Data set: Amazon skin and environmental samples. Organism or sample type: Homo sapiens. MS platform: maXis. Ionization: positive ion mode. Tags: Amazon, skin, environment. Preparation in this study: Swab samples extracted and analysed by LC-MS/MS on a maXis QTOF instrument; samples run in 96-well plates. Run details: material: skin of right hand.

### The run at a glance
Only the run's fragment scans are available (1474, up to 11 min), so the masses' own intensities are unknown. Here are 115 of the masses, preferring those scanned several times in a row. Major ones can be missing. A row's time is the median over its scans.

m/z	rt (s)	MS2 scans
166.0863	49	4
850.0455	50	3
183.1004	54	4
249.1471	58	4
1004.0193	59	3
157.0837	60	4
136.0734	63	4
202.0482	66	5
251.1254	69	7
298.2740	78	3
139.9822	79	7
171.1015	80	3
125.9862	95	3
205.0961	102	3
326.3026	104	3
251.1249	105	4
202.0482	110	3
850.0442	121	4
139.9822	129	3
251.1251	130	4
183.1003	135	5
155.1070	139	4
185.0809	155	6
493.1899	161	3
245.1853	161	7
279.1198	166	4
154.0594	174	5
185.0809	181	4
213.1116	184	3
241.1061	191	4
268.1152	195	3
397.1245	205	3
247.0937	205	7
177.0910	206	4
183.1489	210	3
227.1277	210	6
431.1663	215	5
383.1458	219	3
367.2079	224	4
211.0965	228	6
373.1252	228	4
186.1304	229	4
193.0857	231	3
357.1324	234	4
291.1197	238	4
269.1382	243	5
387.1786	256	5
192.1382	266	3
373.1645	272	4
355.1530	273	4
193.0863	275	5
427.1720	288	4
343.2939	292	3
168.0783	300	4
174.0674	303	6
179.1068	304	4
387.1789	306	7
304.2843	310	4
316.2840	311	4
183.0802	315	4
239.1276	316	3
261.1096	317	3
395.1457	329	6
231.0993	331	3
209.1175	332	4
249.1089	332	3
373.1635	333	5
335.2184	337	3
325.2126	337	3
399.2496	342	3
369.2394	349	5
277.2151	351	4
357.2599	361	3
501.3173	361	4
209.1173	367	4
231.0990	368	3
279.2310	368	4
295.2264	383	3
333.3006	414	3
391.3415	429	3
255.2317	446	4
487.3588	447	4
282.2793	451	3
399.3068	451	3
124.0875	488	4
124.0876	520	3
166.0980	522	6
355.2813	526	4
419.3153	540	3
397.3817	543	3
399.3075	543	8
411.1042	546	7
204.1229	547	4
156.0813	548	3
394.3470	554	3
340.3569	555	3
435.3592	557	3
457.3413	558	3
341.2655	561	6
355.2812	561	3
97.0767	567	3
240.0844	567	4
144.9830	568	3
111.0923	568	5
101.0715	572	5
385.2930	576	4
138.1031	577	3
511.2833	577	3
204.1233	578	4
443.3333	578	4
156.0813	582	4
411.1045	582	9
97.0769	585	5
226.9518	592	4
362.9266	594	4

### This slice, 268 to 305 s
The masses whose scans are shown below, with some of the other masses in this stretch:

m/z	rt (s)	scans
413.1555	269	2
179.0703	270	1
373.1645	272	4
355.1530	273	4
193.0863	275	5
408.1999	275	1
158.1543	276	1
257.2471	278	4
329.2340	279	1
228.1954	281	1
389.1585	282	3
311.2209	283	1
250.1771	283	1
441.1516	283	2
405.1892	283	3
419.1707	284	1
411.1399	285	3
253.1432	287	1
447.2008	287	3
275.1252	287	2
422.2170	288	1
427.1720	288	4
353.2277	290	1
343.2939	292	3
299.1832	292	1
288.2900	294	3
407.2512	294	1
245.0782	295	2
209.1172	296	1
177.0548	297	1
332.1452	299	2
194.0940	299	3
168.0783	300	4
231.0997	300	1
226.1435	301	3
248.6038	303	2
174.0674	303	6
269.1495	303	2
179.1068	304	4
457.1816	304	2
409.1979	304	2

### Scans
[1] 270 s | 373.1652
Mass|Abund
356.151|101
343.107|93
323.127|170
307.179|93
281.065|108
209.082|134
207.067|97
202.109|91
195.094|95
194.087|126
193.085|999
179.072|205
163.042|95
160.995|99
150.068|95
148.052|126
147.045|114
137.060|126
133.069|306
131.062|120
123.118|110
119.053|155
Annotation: Ion C21H25O6+, likely [M+H]+ of C21H24O6; structure open.
Peak formulas, by exact mass: 123.118 = C9H15+ | 137.060 = C8H9O2+ | 147.045 = C9H7O2+ | 148.052 = C9H8O2+• | 193.085 = C11H13O3+ | 209.082 = C11H13O4+ | 323.127 = C20H19O4+

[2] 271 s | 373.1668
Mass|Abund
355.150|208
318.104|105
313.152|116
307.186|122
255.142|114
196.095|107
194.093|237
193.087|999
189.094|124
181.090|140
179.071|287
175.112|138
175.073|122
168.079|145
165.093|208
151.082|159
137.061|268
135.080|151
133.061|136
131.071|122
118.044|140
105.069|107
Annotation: Ion C21H25O6+, likely [M+H]+ of C21H24O6; structure open. A better scan would help confirm this.
Peak formulas, by exact mass: 105.069 = C8H9+ | 131.071 = C6H11O3+ | 135.080 = C9H11O+ | 168.079 = C9H12O3+• | 175.112 = C12H15O+ | 179.071 = C10H11O3+ | 193.087 = C11H13O3+ | 194.093 = C11H14O3+•
Possible structures for C21H24O6 [M+H]+ (probability): C=CCc1cc(OC)c(OC(C)C(O)c2ccc3c(c2)OCO3)c(OC)c1, p=0.13 | not listed, p=0.87

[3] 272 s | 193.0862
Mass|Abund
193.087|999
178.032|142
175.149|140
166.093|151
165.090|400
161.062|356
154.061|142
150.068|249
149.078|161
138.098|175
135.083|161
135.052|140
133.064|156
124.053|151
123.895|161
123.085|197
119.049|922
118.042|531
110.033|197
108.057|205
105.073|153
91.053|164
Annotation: Ion C11H13O3+, likely [M+H]+ of C11H12O3; structure open.

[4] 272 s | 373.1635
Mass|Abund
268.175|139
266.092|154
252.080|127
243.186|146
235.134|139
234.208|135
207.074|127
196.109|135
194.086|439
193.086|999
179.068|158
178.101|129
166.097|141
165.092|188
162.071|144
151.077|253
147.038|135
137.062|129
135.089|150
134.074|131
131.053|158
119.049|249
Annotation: Best ion formula, uncertain: C21H25O6+.

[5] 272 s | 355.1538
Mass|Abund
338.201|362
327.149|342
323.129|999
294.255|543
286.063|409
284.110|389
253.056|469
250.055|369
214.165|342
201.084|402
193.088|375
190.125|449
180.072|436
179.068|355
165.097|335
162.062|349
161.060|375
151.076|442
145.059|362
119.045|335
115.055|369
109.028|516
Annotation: Best ion formula, uncertain: C21H23O5+. Another ion of the same compound would help confirm this. Much of the strong signal is not assigned to this ion.

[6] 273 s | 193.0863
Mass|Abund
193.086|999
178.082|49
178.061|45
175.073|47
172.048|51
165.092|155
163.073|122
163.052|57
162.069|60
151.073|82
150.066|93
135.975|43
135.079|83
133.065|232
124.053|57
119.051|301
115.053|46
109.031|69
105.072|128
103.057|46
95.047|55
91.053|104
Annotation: Composition C11H13O3+; not identified further. A better scan would help confirm this.

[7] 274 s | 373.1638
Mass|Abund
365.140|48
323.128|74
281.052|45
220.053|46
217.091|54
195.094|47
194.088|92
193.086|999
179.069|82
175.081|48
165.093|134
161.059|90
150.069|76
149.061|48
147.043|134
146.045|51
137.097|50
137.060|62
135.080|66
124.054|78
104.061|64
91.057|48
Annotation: Ion C21H25O6+, likely [M+H]+ of C21H24O6; structure open.
Peak formulas, by exact mass: 135.080 = C9H11O+ | 137.060 = C8H9O2+ | 161.059 = C10H9O2+ | 179.069 = C10H11O3+ | 193.086 = C11H13O3+ | 323.128 = C20H19O4+
Possible structures for C21H24O6 [M+H]+ (probability): C=CCc1cc(OC)c(OC(C)C(O)c2ccc3c(c2)OCO3)c(OC)c1, p=0.10 | not listed, p=0.90

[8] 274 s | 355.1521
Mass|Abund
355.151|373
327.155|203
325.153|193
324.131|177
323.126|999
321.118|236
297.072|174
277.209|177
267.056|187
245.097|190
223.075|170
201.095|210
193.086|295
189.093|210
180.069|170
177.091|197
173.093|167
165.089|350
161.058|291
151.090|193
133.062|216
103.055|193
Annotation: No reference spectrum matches. No formula scored well. Mass differences fit CH4O to 323.126. By mass alone: 103.055 C8H7+.

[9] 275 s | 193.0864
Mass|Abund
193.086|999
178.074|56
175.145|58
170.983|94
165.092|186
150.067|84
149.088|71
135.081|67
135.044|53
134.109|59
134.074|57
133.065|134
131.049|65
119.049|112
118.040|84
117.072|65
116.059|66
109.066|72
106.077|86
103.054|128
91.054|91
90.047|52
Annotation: Composition C11H13O3+; not identified further.

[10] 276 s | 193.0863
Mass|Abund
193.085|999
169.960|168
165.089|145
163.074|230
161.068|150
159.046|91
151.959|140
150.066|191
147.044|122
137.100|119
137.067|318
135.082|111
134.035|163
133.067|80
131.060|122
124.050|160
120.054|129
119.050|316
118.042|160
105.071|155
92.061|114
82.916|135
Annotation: Composition C11H13O3+; not identified further. A better scan would help confirm this.

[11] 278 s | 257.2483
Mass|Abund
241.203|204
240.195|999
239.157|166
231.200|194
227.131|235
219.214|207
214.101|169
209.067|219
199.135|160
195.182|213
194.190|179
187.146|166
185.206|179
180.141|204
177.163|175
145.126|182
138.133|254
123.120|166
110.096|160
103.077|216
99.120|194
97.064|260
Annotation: Best ion formula, uncertain: C16H33O2+. A better scan would help confirm this. Much of the strong signal is not assigned to this ion.

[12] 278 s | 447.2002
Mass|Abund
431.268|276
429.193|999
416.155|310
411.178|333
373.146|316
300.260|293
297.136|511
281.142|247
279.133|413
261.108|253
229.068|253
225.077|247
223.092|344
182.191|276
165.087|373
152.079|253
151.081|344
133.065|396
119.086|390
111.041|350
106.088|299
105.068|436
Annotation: Best ion formula, uncertain: C24H31O8+. A better scan would help confirm this. Much of the strong signal is not assigned to this ion.

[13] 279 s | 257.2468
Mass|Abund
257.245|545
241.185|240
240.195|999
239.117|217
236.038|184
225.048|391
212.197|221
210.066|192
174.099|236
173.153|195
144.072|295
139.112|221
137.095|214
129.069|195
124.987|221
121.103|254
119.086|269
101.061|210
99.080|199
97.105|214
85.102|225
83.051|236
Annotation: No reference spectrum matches. No formula scored well. By mass alone: 85.102 C6H13+.

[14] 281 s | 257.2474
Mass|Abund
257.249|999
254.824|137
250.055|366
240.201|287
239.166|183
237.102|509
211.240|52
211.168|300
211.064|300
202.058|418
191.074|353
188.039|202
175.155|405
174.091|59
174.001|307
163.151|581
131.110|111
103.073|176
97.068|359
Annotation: Best ion formula, uncertain: C16H33O2+. A better scan would help confirm this. Much of the strong signal is not assigned to this ion.

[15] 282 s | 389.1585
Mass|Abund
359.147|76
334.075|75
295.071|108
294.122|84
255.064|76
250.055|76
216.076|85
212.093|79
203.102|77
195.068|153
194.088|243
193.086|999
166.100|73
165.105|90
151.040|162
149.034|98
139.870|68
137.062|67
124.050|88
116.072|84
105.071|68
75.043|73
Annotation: Composition C21H25O7+; not identified further.
Peak formulas, by exact mass: 75.043 = C3H7O2+ | 151.040 = C8H7O3+ | 193.086 = C11H13O3+ | 255.064 = C15H11O4+ | 359.147 = C20H23O6+ loss of CH2O
Possible structures for C21H24O7 [M+H]+ (probability): Divaricatic acid, CCCc1cc(OC(=O)c2c(O)cc(OC)cc2CCC)cc(O)c1C(=O)O, p=0.24 | not listed, p=0.76

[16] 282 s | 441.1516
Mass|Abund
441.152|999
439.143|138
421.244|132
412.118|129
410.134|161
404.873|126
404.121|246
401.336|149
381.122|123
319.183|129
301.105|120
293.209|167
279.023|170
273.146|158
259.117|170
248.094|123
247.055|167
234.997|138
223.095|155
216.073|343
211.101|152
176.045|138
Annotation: Best ion formula, uncertain: C22H26NaO8+. Another ion of the same compound would help confirm this. Much of the strong signal is not assigned to this ion.

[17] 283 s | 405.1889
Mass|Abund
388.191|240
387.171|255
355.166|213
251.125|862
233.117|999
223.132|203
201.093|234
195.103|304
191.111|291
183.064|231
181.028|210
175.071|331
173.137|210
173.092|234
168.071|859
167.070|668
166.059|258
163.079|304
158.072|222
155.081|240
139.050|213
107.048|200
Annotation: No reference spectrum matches. No formula scored well. By mass alone: 173.092 C7H13N2O3+.

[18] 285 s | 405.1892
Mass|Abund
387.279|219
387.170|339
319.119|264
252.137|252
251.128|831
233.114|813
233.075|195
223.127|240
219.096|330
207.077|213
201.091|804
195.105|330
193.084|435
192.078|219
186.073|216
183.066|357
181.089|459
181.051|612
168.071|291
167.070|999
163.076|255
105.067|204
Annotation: Tentatively Fragransin B2, COc1cc(C2OC(c3cc(OC)c(O)c(OC)c3)C(C)C2C)cc(OC)c1O or a related isomer (C22H28O7, [M+H]+).

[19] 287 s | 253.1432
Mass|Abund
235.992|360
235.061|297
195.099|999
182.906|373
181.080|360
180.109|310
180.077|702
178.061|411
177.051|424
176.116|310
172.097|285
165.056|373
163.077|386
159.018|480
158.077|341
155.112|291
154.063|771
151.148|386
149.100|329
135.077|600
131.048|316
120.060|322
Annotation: Best ion formula, uncertain: C14H21O4+. Much of the strong signal is not assigned to this ion.

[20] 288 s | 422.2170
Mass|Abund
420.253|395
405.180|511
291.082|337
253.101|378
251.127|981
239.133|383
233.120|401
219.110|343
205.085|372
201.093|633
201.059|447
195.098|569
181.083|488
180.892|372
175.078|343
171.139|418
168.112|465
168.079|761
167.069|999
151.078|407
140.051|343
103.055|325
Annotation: Elutes with scan 18, and the two masses fit one molecule, C22H28O7, as [M+H]+ there and [M+NH4]+ here. From this scan alone: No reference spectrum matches. No formula scored well. By mass alone: 171.139 C10H19O2+, 103.055 C8H7+.

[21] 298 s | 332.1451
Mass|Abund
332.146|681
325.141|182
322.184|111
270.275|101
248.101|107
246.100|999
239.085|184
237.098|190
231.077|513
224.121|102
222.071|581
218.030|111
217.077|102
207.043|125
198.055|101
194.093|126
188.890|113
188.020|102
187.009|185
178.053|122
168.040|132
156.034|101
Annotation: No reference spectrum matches. Ranked ion formulas (unconfirmed): C13H22N3O7+, score 0.10.

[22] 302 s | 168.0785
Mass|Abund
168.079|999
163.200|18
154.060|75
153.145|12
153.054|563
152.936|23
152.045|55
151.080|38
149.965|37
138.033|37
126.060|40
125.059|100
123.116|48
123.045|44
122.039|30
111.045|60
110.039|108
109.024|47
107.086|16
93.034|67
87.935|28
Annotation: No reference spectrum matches. Ranked ion formulas (unconfirmed): C5H15NO3P+, score 0.17. By mass alone: 123.045 C7H7O2+, 93.034 C6H5O+.

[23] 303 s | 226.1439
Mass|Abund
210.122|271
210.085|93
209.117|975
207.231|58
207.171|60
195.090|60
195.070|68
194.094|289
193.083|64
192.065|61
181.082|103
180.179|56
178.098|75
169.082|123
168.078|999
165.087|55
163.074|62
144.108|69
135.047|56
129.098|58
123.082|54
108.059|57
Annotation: Composition C12H20NO3+; not identified further. A better scan would help confirm this.
Peak formulas, by exact mass: 168.078 = C9H12O3+• | 194.094 = C11H14O3+• | 209.117 = C12H17O3+ loss of NH3

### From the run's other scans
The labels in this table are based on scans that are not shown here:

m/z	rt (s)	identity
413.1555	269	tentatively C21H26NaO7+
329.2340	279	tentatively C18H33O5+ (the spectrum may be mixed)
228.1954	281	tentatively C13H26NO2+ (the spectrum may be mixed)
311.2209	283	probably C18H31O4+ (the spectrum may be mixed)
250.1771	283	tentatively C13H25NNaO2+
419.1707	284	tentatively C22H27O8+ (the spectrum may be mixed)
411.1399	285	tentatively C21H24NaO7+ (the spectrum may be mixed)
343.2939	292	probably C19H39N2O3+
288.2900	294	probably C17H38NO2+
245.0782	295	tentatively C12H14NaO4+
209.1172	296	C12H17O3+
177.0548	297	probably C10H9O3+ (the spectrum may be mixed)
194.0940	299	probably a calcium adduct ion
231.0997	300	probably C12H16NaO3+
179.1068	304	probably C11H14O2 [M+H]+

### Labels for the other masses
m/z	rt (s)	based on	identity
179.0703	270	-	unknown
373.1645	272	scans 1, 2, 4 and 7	probably C21H24O6 [M+H]+
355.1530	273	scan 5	tentatively C21H23O5+ (the spectrum may be mixed)
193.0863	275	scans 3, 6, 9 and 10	probably C11H12O3 [M+H]+
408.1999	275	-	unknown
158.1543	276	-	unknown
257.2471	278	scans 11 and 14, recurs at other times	tentatively C16H33O2+ (the spectrum may be mixed) (perhaps background, or a peak's tail)
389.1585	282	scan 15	C21H25O7+
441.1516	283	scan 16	tentatively C22H26NaO8+ (the spectrum may be mixed)
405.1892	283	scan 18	tentatively Fragransin B2 or an isomer, C22H28O7 [M+H]+
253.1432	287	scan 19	tentatively C14H21O4+ (the spectrum may be mixed)
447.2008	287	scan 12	tentatively C24H31O8+ (the spectrum may be mixed)
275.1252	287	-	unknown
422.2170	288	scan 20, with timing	probably [M+NH4]+ of the molecule that gives 405.1892 (tentatively Fragransin B2 or an isomer)
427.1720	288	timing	probably [M+Na]+ of the molecule that gives 405.1892 (tentatively Fragransin B2 or an isomer)
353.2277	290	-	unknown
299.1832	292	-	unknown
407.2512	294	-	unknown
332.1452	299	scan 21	unknown
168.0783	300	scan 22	unknown
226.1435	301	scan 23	probably C12H20NO3+
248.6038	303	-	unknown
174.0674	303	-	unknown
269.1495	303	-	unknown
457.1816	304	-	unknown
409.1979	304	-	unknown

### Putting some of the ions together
- At 283 s, 3 masses probably come from one molecule, tentatively Fragransin B2 or an isomer (C22H28O7): 405.1892 [M+H]+, 427.1720 [M+Na]+ and 422.2170 [M+NH4]+.